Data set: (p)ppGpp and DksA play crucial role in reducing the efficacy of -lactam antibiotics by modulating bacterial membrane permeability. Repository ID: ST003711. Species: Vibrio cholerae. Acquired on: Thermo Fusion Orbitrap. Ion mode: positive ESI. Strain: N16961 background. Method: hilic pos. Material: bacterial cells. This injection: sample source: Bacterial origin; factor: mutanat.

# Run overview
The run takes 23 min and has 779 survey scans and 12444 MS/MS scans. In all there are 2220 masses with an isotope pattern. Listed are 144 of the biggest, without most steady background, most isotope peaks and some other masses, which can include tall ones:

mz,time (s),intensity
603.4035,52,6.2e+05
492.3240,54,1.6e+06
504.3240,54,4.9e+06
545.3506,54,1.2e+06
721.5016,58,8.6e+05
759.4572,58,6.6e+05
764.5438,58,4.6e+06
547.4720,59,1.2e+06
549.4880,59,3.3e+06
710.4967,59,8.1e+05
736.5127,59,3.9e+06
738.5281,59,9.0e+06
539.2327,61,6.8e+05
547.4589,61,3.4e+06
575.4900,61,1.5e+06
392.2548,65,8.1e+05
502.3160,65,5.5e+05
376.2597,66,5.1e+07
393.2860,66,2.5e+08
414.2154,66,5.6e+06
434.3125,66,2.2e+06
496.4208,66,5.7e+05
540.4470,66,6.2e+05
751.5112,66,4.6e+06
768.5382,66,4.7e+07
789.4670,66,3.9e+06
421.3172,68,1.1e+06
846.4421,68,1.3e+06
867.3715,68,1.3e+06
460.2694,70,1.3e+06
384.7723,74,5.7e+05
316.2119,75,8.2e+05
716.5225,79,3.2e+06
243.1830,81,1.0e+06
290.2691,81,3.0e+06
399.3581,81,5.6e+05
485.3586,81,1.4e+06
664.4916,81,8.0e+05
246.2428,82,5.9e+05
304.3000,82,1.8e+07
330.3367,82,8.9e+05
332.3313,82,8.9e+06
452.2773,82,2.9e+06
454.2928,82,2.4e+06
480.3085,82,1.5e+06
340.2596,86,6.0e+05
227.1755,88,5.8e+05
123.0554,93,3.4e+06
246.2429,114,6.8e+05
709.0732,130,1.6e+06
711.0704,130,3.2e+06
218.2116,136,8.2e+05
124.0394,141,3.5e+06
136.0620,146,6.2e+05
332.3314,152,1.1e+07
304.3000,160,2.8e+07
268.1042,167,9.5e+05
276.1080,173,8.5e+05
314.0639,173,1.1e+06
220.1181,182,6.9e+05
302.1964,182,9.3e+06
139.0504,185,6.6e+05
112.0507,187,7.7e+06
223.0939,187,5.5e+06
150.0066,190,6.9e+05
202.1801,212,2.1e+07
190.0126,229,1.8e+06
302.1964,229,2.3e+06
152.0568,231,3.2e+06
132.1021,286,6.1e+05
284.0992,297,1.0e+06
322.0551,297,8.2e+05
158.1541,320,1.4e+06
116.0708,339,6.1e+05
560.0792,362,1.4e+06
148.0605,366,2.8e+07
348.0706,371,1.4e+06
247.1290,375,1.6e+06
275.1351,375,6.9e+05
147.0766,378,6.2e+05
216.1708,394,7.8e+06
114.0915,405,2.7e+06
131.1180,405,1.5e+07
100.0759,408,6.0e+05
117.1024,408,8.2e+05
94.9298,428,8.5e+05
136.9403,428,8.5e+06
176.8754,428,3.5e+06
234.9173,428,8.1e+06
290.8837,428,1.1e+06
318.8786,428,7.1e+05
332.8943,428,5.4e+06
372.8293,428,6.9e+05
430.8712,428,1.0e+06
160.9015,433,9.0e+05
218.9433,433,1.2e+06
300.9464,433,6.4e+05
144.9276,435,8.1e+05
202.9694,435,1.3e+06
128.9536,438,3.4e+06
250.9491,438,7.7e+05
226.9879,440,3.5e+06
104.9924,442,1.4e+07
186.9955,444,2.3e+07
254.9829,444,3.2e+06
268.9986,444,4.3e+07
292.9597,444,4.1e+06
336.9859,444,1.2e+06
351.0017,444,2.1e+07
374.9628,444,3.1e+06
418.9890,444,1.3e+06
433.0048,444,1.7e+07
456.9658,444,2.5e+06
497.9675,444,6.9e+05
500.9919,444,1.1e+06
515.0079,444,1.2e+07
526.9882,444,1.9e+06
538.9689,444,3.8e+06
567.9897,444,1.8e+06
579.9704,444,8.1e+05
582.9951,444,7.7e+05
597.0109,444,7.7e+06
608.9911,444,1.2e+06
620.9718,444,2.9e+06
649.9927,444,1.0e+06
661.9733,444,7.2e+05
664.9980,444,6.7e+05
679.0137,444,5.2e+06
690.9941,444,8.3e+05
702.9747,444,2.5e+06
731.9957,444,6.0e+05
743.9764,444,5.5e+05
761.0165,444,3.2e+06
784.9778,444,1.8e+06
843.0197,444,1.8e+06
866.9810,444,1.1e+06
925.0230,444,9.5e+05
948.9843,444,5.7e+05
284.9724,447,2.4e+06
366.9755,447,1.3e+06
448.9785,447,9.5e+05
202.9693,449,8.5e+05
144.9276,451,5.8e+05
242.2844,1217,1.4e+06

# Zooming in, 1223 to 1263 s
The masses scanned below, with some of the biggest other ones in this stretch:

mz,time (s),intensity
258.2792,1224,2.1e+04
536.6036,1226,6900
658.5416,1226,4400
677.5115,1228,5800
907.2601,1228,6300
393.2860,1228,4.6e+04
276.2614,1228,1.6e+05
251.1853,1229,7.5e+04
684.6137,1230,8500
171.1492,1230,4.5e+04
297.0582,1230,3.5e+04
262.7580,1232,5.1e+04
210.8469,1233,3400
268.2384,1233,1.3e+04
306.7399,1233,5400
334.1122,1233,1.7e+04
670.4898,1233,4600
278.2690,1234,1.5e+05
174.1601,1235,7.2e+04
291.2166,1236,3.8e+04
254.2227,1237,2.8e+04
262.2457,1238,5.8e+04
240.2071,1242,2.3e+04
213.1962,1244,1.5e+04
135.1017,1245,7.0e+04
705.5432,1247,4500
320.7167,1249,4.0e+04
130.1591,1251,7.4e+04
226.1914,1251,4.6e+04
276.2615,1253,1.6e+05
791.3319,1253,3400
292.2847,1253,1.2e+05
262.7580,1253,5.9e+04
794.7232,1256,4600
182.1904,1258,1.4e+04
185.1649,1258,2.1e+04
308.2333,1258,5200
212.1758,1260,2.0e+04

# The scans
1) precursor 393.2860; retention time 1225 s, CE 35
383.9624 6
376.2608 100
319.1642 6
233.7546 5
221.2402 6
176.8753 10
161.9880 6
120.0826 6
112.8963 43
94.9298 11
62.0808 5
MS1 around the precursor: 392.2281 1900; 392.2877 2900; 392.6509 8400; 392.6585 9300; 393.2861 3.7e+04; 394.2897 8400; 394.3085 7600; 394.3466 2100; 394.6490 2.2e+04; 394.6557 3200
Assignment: Tentatively CC(C)(C)C(=O)Nc1cc(NC(=O)C(C)(C)C)cc(NC(=O)C(C)(C)C)c1 (C21H33N3O3, [M+NH4]+). Confidence 0.56. Class: Benzene and substituted derivatives. A better scan would help confirm this.
Candidates for C21H33N3O3 [M+NH4]+, with the chance of each: 0.56 CC(C)(C)C(=O)Nc1cc(NC(=O)C(C)(C)C)cc(NC(=O)C(C)(C)C)c1 | 0.44 something else

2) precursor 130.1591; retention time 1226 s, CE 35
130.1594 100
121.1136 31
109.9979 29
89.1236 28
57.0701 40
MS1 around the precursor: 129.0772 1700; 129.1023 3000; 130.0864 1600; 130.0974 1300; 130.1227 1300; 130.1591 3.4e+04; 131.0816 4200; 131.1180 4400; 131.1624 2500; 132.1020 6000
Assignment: The ion is C8H20N+.

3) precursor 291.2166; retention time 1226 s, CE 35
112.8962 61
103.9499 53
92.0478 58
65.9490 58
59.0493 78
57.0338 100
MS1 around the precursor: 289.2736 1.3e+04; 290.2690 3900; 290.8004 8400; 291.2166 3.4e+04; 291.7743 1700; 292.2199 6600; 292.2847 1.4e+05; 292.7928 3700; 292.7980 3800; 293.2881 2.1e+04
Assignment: Best ion formula, uncertain: C15H31O5+. A better scan would help confirm this. Confidence 0.73.

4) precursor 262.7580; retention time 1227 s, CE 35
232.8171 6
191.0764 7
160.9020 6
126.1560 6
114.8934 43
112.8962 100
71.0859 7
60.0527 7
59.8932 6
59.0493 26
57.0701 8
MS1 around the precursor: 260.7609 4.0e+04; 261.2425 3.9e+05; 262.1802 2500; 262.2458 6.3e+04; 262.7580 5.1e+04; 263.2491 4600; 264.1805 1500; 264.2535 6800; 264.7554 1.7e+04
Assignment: Likely inorganic or metal-containing ion. A better scan would help confirm this. Confidence 0.78. The spectrum may be mixed.

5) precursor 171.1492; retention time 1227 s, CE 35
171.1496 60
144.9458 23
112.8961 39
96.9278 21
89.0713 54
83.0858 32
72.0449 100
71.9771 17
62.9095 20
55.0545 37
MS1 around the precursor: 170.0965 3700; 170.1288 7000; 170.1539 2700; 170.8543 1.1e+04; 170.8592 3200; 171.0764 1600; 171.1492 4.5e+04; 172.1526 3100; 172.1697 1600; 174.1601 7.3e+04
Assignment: Tentatively 3-Cyclohexyl-1,1-dimethylurea, CN(C)C(=O)NC1CCCCC1 (C9H18N2O, [M+H]+). Confidence 0.58.
Candidates for C9H18N2O [M+H]+, with the chance of each: 0.58 3-Cyclohexyl-1,1-dimethylurea, CN(C)C(=O)NC1CCCCC1 | 0.05 N,N,4,4,6-pentamethyl-5,6-dihydro-1,3-oxazin-2-amine, CC1CC(C)(C)N=C(N(C)C)O1 | 0.37 something else

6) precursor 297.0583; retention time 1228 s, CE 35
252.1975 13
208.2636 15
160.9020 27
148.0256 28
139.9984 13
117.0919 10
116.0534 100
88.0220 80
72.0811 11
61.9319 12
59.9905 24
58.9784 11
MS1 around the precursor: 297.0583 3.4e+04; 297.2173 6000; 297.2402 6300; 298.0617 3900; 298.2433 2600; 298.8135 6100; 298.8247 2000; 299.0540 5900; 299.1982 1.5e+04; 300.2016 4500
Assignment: Best ion formula, uncertain: C9H17N2O5S2+. Confidence 0.87.

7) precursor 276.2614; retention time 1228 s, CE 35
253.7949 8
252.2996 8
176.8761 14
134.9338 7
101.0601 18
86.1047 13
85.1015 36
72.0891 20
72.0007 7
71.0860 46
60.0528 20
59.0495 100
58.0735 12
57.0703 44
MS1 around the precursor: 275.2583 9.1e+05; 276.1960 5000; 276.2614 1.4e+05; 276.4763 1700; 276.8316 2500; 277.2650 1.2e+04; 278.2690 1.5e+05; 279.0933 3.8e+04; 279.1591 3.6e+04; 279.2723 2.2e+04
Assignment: Ion C16H35O3+, likely [M+H]+ of C16H34O3; structure open. The selected precursor is its M+1 isotope peak. Confidence 0.92.

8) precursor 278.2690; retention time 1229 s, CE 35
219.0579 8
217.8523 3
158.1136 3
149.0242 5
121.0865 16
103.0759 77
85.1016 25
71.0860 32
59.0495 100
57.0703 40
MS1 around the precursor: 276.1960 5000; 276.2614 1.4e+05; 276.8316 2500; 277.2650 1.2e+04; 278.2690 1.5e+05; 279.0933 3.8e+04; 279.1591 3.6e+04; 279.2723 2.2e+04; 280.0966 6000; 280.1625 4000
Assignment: Peaks explained: 103.0759 C5H11O2+, 71.0860 C5H11+, 59.0495 C3H7O+, 57.0703 C4H9+. [M+NH4]+ of C15H32O3; a weak lead is 1-[2-(2-methoxyethoxy)ethoxy]decane, CCCCCCCCCCOCCOCCOC or something close to it. Confidence 0.52. Class: Organooxygen compounds.

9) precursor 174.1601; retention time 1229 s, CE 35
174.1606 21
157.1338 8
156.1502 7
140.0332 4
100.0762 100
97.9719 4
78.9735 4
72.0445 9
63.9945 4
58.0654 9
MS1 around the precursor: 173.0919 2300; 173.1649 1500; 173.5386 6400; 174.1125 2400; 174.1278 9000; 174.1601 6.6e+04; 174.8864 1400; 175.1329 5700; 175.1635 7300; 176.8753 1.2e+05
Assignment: Tentatively N-[3-(3-aminopropylamino)propyl]acetamide, CC(=O)NCCCNCCCN (C8H19N3O, [M+H]+). Confidence 0.52. Class: Carboxylic acids and derivatives.
Candidates for C8H19N3O [M+H]+, with the chance of each: 0.52 N-[3-(3-aminopropylamino)propyl]acetamide, CC(=O)NCCCNCCCN | 0.48 something else

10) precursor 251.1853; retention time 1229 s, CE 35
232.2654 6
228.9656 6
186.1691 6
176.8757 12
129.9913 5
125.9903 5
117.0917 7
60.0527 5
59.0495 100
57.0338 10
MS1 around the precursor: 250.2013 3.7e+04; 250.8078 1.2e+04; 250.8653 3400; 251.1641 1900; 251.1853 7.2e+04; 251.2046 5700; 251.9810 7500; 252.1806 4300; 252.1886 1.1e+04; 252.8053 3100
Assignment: Tentatively Tetrapropylene glycol, CC(O)COC(C)COC(C)COC(C)CO (C12H26O5, [M+H]+). A better scan would help confirm this. Confidence 0.59.
Candidates for C12H26O5 [M+H]+, with the chance of each: 0.59 Tetrapropylene glycol, CC(O)COC(C)COC(C)COC(C)CO | 0.07 CC(O)COC(C)COCC(C)OCC(C)O | 0.04 CCC(O)OC(C)COCC(C)OC(O)CC | 0.03 1-[2-[2-(2-hydroxypropoxy)propoxy]propoxy]propan-2-ol, CC(O)COCC(C)OCC(C)OCC(C)O | 0.27 something else

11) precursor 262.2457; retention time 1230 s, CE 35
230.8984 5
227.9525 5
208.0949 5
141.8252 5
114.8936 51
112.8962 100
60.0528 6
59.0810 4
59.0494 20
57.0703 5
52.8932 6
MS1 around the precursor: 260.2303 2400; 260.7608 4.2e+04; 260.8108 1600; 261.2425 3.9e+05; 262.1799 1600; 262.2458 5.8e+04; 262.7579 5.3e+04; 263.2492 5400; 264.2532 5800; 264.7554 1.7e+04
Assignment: The ion is C15H33O3+. The selected precursor is its M+1 isotope peak.

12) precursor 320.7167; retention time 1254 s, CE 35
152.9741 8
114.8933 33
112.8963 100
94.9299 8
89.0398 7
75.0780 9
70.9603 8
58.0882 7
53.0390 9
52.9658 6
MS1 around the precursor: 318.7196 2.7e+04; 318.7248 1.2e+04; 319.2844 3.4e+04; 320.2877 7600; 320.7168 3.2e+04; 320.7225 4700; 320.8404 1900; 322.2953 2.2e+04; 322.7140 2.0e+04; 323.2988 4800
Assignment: Likely inorganic or metal-containing ion. Confidence 0.65.

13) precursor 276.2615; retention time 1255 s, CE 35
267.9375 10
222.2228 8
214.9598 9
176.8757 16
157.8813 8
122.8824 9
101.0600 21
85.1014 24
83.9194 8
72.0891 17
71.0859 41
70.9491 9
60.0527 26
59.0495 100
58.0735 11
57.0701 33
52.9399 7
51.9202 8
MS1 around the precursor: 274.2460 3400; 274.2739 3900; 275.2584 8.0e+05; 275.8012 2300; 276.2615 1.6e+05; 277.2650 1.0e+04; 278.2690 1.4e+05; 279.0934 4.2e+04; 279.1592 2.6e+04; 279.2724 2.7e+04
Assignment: Ion C16H35O3+, likely [M+H]+ of C16H34O3; structure open. The selected precursor is its M+1 isotope peak. Confidence 0.91.

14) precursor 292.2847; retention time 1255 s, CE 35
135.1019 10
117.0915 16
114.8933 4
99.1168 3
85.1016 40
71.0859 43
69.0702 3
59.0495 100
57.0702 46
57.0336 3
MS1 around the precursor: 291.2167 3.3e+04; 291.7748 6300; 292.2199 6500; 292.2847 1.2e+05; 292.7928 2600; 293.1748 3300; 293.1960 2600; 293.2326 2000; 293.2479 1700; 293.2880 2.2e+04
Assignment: Ion C16H38NO3+, likely [M+NH4]+ of C16H34O3; structure open. Confidence 0.95.

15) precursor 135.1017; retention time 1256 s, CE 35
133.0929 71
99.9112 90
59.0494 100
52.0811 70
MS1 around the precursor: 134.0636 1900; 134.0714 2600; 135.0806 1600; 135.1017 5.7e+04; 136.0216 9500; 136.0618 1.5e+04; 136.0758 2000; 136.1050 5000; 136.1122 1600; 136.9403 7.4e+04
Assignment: Ion C6H15O3+, likely [M+H]+ of C6H14O3; structure open. Much of the strong signal is not assigned to this ion.

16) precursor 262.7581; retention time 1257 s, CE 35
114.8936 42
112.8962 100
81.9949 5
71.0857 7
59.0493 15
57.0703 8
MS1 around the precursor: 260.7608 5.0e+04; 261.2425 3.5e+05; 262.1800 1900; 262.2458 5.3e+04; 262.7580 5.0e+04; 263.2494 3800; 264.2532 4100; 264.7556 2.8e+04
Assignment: Likely inorganic or metal-containing ion. A better scan would help confirm this. Confidence 0.78. The spectrum may be mixed.

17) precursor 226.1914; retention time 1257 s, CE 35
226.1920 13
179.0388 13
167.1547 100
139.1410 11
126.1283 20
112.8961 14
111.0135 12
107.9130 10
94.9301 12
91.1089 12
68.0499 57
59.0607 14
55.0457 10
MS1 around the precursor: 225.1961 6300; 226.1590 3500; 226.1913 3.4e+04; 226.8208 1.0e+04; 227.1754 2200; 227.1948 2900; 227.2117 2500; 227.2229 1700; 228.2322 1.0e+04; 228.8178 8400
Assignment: Candidate ion formulas, none certain: C12H24N3O+, score 0.44.

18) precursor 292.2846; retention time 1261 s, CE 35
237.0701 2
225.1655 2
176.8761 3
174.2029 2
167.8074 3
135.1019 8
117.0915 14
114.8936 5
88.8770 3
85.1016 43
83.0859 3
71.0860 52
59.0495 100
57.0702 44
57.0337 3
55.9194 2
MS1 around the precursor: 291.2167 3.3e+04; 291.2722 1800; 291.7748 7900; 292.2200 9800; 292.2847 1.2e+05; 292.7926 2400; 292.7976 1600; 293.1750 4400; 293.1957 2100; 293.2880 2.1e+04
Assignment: Ion C16H38NO3+, likely [M+NH4]+ of C16H34O3; structure open. Confidence 0.95.

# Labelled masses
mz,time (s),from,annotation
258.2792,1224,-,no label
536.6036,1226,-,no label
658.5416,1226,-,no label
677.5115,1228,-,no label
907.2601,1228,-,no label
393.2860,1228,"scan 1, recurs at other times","tentatively CC(C)(C)C(=O)Nc1cc(NC(=O)C(C)(C)C)cc(NC(=O)C(C)(C)C)c1, C21H33N3O3 [M+NH4]+, usually a lab contaminant (perhaps background, or a peak's tail)"
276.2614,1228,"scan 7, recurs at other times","perhaps an isotope peak of C16H35O3+ (perhaps background, or a peak's tail)"
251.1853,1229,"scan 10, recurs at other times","tentatively Tetrapropylene glycol, C12H26O5 [M+H]+, usually a lab contaminant (perhaps background, or a peak's tail)"
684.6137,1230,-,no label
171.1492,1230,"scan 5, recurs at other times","tentatively 3-Cyclohexyl-1,1-dimethylurea, C9H18N2O [M+H]+ (perhaps background, or a peak's tail)"
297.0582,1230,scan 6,tentatively C9H17N2O5S2+
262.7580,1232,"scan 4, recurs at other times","probably an inorganic or metal-containing ion (perhaps background, or a peak's tail)"
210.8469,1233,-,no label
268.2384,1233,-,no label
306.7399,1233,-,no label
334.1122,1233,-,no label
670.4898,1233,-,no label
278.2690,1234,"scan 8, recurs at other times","tentatively 1-[2-(2-methoxyethoxy)ethoxy]decane or an isomer, C15H32O3 [M+NH4]+, usually a lab contaminant (perhaps background, or a peak's tail)"
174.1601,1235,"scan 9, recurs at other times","tentatively N-[3-(3-aminopropylamino)propyl]acetamide, C8H19N3O [M+H]+ (perhaps background, or a peak's tail)"
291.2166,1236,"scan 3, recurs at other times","tentatively C15H31O5+ (perhaps background, or a peak's tail)"
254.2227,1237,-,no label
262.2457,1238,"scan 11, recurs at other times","perhaps an isotope peak of C15H33O3+ (perhaps background, or a peak's tail)"
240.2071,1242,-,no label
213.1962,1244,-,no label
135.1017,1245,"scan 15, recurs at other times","probably C6H14O3 [M+H]+ (the spectrum may be mixed) (perhaps background, or a peak's tail)"
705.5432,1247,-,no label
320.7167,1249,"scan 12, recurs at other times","probably an inorganic or metal-containing ion (perhaps background, or a peak's tail)"
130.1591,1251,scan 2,probably C8H20N+
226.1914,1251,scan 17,no label
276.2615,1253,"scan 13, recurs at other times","perhaps an isotope peak of C16H35O3+ (perhaps background, or a peak's tail)"
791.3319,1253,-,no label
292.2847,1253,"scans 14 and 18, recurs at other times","probably C16H34O3 [M+NH4]+ (perhaps background, or a peak's tail)"
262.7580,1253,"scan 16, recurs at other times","probably an inorganic or metal-containing ion (perhaps background, or a peak's tail)"
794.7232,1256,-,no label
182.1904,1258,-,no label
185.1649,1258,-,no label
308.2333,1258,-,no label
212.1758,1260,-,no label